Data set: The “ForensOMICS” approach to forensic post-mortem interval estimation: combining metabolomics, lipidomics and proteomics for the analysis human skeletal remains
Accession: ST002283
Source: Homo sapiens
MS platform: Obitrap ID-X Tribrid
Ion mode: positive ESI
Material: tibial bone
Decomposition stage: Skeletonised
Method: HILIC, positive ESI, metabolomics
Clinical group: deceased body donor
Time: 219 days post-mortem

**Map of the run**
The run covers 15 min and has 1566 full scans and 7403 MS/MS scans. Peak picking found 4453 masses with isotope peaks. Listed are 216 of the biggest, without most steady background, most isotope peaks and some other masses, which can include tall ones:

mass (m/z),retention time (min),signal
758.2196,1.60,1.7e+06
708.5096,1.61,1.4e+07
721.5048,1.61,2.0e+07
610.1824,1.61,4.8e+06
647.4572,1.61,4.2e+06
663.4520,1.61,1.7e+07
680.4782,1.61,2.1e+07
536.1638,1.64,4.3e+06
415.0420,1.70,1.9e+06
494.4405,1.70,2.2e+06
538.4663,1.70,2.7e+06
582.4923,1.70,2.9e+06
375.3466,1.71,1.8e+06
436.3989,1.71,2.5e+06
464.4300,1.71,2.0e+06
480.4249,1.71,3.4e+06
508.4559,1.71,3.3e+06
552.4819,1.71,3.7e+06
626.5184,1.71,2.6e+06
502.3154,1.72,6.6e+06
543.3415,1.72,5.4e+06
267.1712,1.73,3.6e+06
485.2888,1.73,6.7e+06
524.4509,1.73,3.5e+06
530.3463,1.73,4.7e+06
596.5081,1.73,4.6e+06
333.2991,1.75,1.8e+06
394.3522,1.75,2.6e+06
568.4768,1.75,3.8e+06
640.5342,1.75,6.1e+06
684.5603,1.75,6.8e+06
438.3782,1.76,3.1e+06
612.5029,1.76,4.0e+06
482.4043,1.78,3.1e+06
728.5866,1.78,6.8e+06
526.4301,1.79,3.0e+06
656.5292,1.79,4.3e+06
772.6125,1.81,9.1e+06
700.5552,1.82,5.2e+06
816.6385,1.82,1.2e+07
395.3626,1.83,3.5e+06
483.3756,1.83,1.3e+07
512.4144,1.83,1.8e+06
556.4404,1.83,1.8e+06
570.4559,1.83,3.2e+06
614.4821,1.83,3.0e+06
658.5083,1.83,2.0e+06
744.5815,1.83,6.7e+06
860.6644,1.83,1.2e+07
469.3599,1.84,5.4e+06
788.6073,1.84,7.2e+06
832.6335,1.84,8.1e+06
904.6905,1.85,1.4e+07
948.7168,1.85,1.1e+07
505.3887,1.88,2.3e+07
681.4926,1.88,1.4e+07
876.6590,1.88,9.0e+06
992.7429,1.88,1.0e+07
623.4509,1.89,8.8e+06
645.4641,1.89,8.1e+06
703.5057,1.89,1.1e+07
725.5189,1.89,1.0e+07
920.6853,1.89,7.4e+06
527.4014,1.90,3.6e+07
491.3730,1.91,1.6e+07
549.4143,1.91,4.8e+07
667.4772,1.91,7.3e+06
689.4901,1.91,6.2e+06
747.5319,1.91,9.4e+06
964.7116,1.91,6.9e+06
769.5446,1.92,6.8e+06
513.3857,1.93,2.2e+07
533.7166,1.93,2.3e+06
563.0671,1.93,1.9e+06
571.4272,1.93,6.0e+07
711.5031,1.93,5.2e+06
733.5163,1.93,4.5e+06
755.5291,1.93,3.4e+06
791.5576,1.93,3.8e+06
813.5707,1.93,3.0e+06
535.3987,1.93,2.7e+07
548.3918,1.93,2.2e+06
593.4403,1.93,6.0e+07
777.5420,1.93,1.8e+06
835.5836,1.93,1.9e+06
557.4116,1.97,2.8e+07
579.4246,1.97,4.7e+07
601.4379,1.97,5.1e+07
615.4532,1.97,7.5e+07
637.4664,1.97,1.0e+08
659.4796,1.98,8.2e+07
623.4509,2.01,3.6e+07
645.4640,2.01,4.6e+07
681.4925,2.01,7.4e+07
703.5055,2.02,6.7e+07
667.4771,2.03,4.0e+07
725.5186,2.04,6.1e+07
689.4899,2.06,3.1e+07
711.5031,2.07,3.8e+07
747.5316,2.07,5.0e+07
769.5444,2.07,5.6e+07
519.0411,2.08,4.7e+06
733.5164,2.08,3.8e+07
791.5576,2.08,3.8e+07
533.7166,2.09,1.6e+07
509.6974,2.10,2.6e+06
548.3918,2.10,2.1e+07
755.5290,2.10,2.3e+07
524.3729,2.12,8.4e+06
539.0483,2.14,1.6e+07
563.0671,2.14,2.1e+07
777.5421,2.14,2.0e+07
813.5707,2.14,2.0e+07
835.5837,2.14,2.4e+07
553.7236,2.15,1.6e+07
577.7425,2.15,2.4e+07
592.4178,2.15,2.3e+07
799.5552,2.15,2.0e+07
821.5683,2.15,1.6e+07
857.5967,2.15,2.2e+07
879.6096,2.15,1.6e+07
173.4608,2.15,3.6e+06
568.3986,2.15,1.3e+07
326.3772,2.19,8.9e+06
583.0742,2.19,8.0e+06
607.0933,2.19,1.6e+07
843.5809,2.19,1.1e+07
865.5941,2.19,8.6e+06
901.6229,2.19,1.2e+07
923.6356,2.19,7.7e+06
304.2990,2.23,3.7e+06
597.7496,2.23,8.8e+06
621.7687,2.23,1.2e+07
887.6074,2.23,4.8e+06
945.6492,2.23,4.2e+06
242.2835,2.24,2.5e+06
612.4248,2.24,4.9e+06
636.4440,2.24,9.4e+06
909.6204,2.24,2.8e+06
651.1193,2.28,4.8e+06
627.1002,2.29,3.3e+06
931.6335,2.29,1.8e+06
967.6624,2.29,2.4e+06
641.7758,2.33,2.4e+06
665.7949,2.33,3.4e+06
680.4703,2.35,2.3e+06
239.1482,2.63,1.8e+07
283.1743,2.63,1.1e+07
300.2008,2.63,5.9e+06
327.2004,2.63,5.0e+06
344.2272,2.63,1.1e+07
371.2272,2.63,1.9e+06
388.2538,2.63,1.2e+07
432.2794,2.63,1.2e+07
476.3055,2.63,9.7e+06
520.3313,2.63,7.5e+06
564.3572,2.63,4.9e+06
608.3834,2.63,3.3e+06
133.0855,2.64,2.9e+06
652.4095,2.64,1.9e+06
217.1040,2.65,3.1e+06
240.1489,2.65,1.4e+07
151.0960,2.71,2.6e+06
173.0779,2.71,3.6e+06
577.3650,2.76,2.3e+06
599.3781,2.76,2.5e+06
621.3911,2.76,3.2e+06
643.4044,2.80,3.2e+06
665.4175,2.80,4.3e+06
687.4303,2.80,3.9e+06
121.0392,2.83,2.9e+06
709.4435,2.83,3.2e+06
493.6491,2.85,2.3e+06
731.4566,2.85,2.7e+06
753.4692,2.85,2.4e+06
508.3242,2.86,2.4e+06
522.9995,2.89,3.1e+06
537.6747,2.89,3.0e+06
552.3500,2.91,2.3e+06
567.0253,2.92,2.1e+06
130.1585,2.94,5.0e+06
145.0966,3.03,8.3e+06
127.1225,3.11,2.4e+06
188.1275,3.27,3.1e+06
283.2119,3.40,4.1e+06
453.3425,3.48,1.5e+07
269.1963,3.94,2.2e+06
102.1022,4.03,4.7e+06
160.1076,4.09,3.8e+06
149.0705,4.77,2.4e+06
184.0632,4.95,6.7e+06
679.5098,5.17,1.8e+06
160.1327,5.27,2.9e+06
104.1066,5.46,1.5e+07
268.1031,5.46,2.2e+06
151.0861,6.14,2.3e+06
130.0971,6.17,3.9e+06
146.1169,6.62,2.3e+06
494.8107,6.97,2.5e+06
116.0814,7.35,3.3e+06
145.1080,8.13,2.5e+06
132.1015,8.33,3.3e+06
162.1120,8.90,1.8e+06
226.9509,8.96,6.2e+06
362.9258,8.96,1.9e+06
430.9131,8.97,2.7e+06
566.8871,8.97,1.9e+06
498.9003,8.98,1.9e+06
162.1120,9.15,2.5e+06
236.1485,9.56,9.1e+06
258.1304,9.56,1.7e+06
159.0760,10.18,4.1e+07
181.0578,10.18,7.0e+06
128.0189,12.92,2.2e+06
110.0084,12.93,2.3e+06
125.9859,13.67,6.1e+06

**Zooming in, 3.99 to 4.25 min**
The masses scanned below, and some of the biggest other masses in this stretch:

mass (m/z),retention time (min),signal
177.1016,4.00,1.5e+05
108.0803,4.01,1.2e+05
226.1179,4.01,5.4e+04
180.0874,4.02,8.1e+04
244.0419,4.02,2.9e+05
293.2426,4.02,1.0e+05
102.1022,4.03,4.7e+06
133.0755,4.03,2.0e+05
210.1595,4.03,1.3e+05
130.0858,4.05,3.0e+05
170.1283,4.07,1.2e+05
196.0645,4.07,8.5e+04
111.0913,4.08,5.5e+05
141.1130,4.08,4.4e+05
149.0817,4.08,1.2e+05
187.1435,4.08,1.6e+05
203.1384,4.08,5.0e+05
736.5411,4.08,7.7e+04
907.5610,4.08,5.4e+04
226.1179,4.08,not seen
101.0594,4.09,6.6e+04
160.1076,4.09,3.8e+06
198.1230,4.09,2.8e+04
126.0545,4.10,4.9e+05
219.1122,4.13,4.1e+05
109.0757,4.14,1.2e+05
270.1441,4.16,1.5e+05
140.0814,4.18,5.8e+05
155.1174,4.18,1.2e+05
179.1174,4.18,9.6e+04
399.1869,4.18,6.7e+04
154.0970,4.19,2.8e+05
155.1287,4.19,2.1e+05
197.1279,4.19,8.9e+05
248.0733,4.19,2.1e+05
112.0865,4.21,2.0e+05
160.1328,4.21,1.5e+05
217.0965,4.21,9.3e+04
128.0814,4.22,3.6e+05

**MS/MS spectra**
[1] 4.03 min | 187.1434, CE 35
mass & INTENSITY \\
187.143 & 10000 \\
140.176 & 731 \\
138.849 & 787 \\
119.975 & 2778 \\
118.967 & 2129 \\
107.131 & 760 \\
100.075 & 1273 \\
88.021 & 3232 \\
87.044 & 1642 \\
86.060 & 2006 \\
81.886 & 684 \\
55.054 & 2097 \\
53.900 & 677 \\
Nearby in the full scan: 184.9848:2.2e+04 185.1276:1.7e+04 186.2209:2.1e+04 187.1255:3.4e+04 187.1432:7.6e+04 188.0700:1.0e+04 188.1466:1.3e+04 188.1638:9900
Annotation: Ion formula probably C9H19N2O2+. This scan alone may not settle the call.

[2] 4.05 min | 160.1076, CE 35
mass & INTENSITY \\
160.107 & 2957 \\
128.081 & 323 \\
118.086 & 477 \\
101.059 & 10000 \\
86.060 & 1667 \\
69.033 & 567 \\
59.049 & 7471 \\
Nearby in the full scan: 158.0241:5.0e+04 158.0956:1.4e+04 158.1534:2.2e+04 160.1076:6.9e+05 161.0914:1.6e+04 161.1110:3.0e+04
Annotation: Likely formula C6H13N3O2 ([M+H]+, ion C6H14N3O2+). Likely class: Carboxylic acids and derivatives.
Peak assignments:
  160.107 C6H14N3O2+ precursor
  118.086 C5H12NO2+
  101.059 C5H9O2+
  86.060 C4H8NO+
  69.033 C4H5O+
  59.049 C3H7O+
Chance of each structure for C6H13N3O2 [M+H]+:
  Guanidinobutyric acid methyl ester, COC(=O)CCCNC(=N)N: 49%
  something else: 51%

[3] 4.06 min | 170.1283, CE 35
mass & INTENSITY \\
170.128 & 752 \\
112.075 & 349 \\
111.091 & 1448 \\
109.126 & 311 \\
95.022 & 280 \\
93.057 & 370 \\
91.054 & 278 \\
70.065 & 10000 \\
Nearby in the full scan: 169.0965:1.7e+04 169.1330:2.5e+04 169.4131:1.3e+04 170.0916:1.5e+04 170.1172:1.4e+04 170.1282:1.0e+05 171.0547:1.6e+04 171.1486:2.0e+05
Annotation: Likely formula C8H15N3O ([M+H]+, ion C8H16N3O+).
Peak assignments:
  170.128 C8H16N3O+ precursor
  111.091 C6H11N2+
  70.065 C4H8N+

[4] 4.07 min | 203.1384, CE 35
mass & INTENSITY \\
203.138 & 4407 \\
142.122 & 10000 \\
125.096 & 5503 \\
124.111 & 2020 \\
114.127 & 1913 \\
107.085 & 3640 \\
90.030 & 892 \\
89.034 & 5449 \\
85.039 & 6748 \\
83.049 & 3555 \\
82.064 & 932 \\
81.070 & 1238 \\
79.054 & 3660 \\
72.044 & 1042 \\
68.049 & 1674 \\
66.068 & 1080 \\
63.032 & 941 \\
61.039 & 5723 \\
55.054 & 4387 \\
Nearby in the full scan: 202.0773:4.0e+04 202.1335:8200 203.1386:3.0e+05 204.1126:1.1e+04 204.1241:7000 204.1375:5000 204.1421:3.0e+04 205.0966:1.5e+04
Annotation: Likely formula C9H18N2O3 ([M+H]+, ion C9H19N2O3+).
Peak assignments:
  203.138 C9H19N2O3+ precursor
  142.122 C8H16NO+
  125.096 C8H13O+
  124.111 C8H14N+
  114.127 C7H16N+
  107.085 C8H11+
  89.034 C2H5N2O2+
  85.039 C3H5N2O+
  83.049 C5H7O+
  82.064 C5H8N+
  81.070 C6H9+
  79.054 C6H7+
  72.044 C3H6NO+
  68.049 C4H6N+
  55.054 C4H7+

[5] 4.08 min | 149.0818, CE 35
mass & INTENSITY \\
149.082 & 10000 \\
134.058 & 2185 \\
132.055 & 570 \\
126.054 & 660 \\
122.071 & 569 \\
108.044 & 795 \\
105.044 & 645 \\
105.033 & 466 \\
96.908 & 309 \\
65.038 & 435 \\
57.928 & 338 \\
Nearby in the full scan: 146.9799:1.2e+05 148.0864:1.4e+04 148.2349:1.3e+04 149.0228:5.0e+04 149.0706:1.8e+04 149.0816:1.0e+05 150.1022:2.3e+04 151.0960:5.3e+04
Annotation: Likely formula C7H8N4 ([M+H]+, ion C7H9N4+).
Peak assignments:
  149.082 C7H9N4+ precursor
  134.058 C6H6N4+•
  132.055 C7H6N3+
  122.071 C6H8N3+
  105.044 C6H5N2+
  65.038 C5H5+

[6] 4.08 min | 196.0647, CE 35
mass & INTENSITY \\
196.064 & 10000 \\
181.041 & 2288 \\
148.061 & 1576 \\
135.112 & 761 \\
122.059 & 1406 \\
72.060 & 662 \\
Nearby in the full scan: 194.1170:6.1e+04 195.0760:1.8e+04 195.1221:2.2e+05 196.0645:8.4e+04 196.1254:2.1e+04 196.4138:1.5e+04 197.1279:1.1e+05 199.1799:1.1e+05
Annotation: Likely formula C7H9N5S ([M+H]+, ion C7H10N5S+).
Peak assignments:
  196.064 C7H10N5S+ precursor
  181.041 C6H7N5S+•
  148.061 C6H6N5+
  122.059 C5H6N4+•
Chance of each structure for C7H9N5S [M+H]+:
  9-methyl-8-methylsulfanylpurin-6-amine, CSc1nc2c(N)ncnc2n1C: 15%
  1-methyl-2-(methylamino)-7H-purine-6-thione, CNc1nc2nc[nH]c2c(=S)n1C: 4%
  something else: 81%

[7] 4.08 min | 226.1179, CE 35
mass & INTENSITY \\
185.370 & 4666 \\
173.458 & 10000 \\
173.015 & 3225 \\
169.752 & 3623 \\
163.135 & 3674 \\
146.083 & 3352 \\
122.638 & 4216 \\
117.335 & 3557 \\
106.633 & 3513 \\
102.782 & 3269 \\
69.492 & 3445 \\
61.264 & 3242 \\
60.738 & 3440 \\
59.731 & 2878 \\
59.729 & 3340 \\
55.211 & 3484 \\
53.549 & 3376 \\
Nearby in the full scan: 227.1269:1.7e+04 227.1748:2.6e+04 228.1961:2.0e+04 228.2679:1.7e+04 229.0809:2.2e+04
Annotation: Composition C10H16N3O3+; not identified further. This scan alone may not settle the call. Much of the strong signal is not assigned to this ion.

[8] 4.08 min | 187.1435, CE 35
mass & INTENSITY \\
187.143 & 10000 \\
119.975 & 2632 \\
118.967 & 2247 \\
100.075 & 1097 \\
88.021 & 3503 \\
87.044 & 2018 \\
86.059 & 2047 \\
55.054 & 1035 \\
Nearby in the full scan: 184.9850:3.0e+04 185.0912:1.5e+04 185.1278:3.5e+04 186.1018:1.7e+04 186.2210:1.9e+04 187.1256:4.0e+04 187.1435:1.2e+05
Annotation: Ion formula probably C9H19N2O2+. This scan alone may not settle the call.

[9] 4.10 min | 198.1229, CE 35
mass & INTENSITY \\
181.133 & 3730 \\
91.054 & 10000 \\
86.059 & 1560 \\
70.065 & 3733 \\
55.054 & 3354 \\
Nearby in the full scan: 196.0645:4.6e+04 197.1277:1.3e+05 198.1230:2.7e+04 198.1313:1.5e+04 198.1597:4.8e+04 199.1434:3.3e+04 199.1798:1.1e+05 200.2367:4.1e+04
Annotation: Ion formula probably C9H16N3O2+. The spectrum may be mixed.
Peak assignments:
  91.054 C7H7+
  86.059 C4H8NO+
  70.065 C4H8N+
  55.054 C4H7+

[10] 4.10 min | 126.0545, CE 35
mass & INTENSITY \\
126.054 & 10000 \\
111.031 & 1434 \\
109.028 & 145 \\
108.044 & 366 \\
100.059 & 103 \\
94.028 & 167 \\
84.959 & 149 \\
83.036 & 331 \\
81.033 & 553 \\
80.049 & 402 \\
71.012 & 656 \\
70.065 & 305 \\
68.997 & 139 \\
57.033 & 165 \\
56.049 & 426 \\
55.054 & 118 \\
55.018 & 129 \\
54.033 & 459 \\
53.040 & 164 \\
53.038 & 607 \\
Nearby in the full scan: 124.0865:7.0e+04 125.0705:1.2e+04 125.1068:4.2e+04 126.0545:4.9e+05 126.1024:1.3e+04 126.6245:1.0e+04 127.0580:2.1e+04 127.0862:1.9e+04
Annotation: Composition C6H8NO2+; not identified further.
Peak assignments:
  126.054 C6H8NO2+ precursor
  111.031 C5H5NO2+•
  109.028 C6H5O2+
  108.044 C6H6NO+
  94.028 C5H4NO+
  81.033 C5H5O+
  80.049 C5H6N+
  71.012 C3H3O2+
  70.065 C4H8N+
  68.997 C3HO2+
  57.033 C3H5O+
  56.049 C3H6N+
  55.054 C4H7+
  55.018 C3H3O+
  54.033 C3H4N+
  53.038 C4H5+

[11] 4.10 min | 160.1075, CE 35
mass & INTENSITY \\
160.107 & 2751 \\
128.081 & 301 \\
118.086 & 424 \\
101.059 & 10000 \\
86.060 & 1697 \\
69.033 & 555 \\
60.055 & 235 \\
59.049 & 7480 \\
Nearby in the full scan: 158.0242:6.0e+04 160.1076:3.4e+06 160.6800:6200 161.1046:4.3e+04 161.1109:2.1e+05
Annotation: Likely formula C6H13N3O2 ([M+H]+, ion C6H14N3O2+). Likely class: Carboxylic acids and derivatives.
Peak assignments:
  160.107 C6H14N3O2+ precursor
  118.086 C5H12NO2+
  101.059 C5H9O2+
  86.060 C4H8NO+
  69.033 C4H5O+
  59.049 C3H7O+
Chance of each structure for C6H13N3O2 [M+H]+:
  Guanidinobutyric acid methyl ester, COC(=O)CCCNC(=N)N: 49%
  something else: 51%

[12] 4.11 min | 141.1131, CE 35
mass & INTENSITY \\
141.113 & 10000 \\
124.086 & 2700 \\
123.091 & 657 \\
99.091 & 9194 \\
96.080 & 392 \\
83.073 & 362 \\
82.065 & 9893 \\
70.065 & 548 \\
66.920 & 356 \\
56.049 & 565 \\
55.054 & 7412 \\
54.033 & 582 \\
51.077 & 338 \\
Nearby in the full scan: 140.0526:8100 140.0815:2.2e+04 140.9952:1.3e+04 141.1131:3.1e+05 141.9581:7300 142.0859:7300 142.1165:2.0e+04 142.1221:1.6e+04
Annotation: Tentatively 2-(4-cyanobutyl)guanidine, N#CCCCCN=C(N)N (C6H12N4, [M+H]+).
Peak assignments:
  141.113 C6H13N4+ precursor
  124.086 C6H10N3+
  99.091 C5H11N2+
  82.065 C5H8N+
  70.065 C4H8N+
  56.049 C3H6N+
  55.054 C4H7+
  54.033 C3H4N+
Chance of each structure for C6H12N4 [M+H]+:
  2-(4-cyanobutyl)guanidine, N#CCCCCN=C(N)N: 67%
  something else: 33%

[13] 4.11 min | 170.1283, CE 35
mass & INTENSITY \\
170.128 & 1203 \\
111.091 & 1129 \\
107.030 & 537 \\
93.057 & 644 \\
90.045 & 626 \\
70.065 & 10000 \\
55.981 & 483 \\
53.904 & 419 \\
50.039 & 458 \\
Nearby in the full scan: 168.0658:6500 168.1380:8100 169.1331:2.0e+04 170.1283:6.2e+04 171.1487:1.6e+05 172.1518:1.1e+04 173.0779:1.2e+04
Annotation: Likely formula C8H15N3O ([M+H]+, ion C8H16N3O+).
Peak assignments:
  170.128 C8H16N3O+ precursor
  111.091 C6H11N2+
  70.065 C4H8N+

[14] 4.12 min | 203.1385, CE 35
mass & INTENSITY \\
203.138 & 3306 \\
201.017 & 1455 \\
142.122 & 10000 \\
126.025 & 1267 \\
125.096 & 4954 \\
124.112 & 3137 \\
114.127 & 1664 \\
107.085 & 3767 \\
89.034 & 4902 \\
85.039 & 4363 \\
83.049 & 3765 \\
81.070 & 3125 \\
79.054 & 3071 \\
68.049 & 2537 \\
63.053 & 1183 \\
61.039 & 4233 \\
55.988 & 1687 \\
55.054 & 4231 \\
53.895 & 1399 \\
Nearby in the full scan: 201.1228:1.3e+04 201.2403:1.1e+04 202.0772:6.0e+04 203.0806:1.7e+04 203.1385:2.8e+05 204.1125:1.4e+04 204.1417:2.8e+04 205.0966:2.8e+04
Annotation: Likely formula C9H18N2O3 ([M+H]+, ion C9H19N2O3+).
Peak assignments:
  203.138 C9H19N2O3+ precursor
  142.122 C8H16NO+
  125.096 C8H13O+
  124.112 C8H14N+
  114.127 C7H16N+
  107.085 C8H11+
  89.034 C2H5N2O2+
  85.039 C3H5N2O+
  83.049 C5H7O+
  81.070 C6H9+
  79.054 C6H7+
  68.049 C4H6N+
  55.054 C4H7+

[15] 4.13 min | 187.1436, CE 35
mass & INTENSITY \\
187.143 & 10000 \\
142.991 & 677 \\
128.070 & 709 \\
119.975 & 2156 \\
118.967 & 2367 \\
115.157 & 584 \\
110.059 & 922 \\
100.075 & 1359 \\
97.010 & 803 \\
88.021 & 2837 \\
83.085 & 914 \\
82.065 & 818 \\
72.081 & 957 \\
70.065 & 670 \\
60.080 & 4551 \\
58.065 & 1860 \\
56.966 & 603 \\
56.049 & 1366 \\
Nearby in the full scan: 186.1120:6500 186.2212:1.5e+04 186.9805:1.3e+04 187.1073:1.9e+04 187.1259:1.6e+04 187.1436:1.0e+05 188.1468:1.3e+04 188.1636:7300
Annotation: Ion formula probably C9H19N2O2+.
Peak assignments:
  187.143 C9H19N2O2+ precursor
  128.070 C6H10NO2+
  110.059 C6H8NO+
  100.075 C5H10NO+
  83.085 C6H11+
  82.065 C5H8N+
  72.081 C4H10N+
  70.065 C4H8N+
  60.080 C3H10N+
  58.065 C3H8N+
  56.049 C3H6N+

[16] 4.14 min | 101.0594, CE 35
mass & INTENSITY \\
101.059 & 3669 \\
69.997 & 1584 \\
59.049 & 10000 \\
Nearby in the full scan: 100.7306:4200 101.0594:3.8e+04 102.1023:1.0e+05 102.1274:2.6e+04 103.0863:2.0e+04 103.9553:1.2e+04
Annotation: Elutes with scan 2, whose fragments include this mass, so it may be a piece formed before the scan. Going by this scan only: Composition C5H9O2+; not identified further. This scan alone may not settle the call.
Peak assignments:
  101.059 C5H9O2+ precursor
  59.049 C3H7O+
Chance of each structure for C5H8O2 [M+H]+:
  CCC(=O)C(C)=O: 24%
  Allyl acetate, C=CCOC(C)=O: 6%
  something else: 70%

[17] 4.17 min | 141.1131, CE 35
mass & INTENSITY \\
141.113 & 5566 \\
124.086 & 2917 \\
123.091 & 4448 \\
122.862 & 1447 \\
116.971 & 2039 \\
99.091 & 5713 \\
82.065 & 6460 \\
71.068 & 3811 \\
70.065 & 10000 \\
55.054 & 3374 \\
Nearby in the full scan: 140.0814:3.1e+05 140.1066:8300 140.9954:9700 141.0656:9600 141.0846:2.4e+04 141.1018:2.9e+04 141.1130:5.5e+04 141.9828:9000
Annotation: Likely formula C6H12N4 ([M+H]+, ion C6H13N4+). The spectrum may be mixed.
Peak assignments:
  141.113 C6H13N4+ precursor
  124.086 C6H10N3+
  99.091 C5H11N2+
  82.065 C5H8N+
  70.065 C4H8N+
  55.054 C4H7+
Chance of each structure for C6H12N4 [M+H]+:
  2-(4-cyanobutyl)guanidine, N#CCCCCN=C(N)N: 45%
  4-ethyl-3,4-dihydropyrazole-2-carboximidamide, CCC1C=NN(C(=N)N)C1: 3%
  something else: 52%

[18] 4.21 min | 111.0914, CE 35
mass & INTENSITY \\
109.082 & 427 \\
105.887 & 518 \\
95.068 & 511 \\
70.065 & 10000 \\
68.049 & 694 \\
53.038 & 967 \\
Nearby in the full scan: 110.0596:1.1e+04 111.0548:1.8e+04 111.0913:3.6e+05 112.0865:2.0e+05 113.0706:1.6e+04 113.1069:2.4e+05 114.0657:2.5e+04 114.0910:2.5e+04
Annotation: Composition C6H11N2+; not identified further.
Peak assignments:
  70.065 C4H8N+
  68.049 C4H6N+
  53.038 C4H5+

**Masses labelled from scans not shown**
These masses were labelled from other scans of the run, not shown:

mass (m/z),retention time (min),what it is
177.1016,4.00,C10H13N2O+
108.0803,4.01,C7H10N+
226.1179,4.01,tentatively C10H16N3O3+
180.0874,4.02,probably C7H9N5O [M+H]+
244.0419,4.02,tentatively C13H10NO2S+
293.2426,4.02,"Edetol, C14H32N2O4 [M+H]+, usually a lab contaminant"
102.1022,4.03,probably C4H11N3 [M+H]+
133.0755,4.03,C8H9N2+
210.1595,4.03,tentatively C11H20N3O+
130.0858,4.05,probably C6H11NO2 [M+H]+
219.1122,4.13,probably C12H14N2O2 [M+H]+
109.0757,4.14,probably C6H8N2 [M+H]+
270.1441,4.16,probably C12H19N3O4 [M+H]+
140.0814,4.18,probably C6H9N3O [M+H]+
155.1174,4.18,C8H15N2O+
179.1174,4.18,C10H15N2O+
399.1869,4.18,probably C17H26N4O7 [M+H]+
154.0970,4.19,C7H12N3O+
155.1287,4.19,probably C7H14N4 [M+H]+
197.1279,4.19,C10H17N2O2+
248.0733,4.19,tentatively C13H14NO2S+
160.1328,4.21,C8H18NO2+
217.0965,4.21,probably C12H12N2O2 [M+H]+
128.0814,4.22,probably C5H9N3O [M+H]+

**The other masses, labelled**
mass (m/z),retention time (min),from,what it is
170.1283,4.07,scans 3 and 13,probably C8H15N3O [M+H]+
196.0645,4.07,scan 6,probably C7H9N5S [M+H]+
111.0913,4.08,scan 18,C6H11N2+
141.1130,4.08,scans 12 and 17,"tentatively 2-(4-cyanobutyl)guanidine, C6H12N4 [M+H]+"
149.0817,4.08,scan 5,probably C7H8N4 [M+H]+
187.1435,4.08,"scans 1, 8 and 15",tentatively C9H19N2O2+
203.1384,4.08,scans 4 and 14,probably C9H18N2O3 [M+H]+
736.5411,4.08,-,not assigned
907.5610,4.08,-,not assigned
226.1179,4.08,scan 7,"probably C10H16N3O3+ (the spectrum may be mixed) (not in the survey scan, so doubtful)"
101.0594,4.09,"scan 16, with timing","C5H9O2+, probably an in-source fragment of the molecule that gives 160.1076 (C6H13N3O2)"
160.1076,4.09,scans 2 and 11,probably C6H13N3O2 [M+H]+
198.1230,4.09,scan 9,tentatively C9H16N3O2+ (the spectrum may be mixed)
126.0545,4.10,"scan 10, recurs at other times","C6H8NO2+ (perhaps background, or a peak's tail)"
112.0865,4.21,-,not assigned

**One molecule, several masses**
- At 4.09 min, 2 masses probably come from one molecule, C6H13N3O2: 160.1076 [M+H]+ and 101.0594 fragment.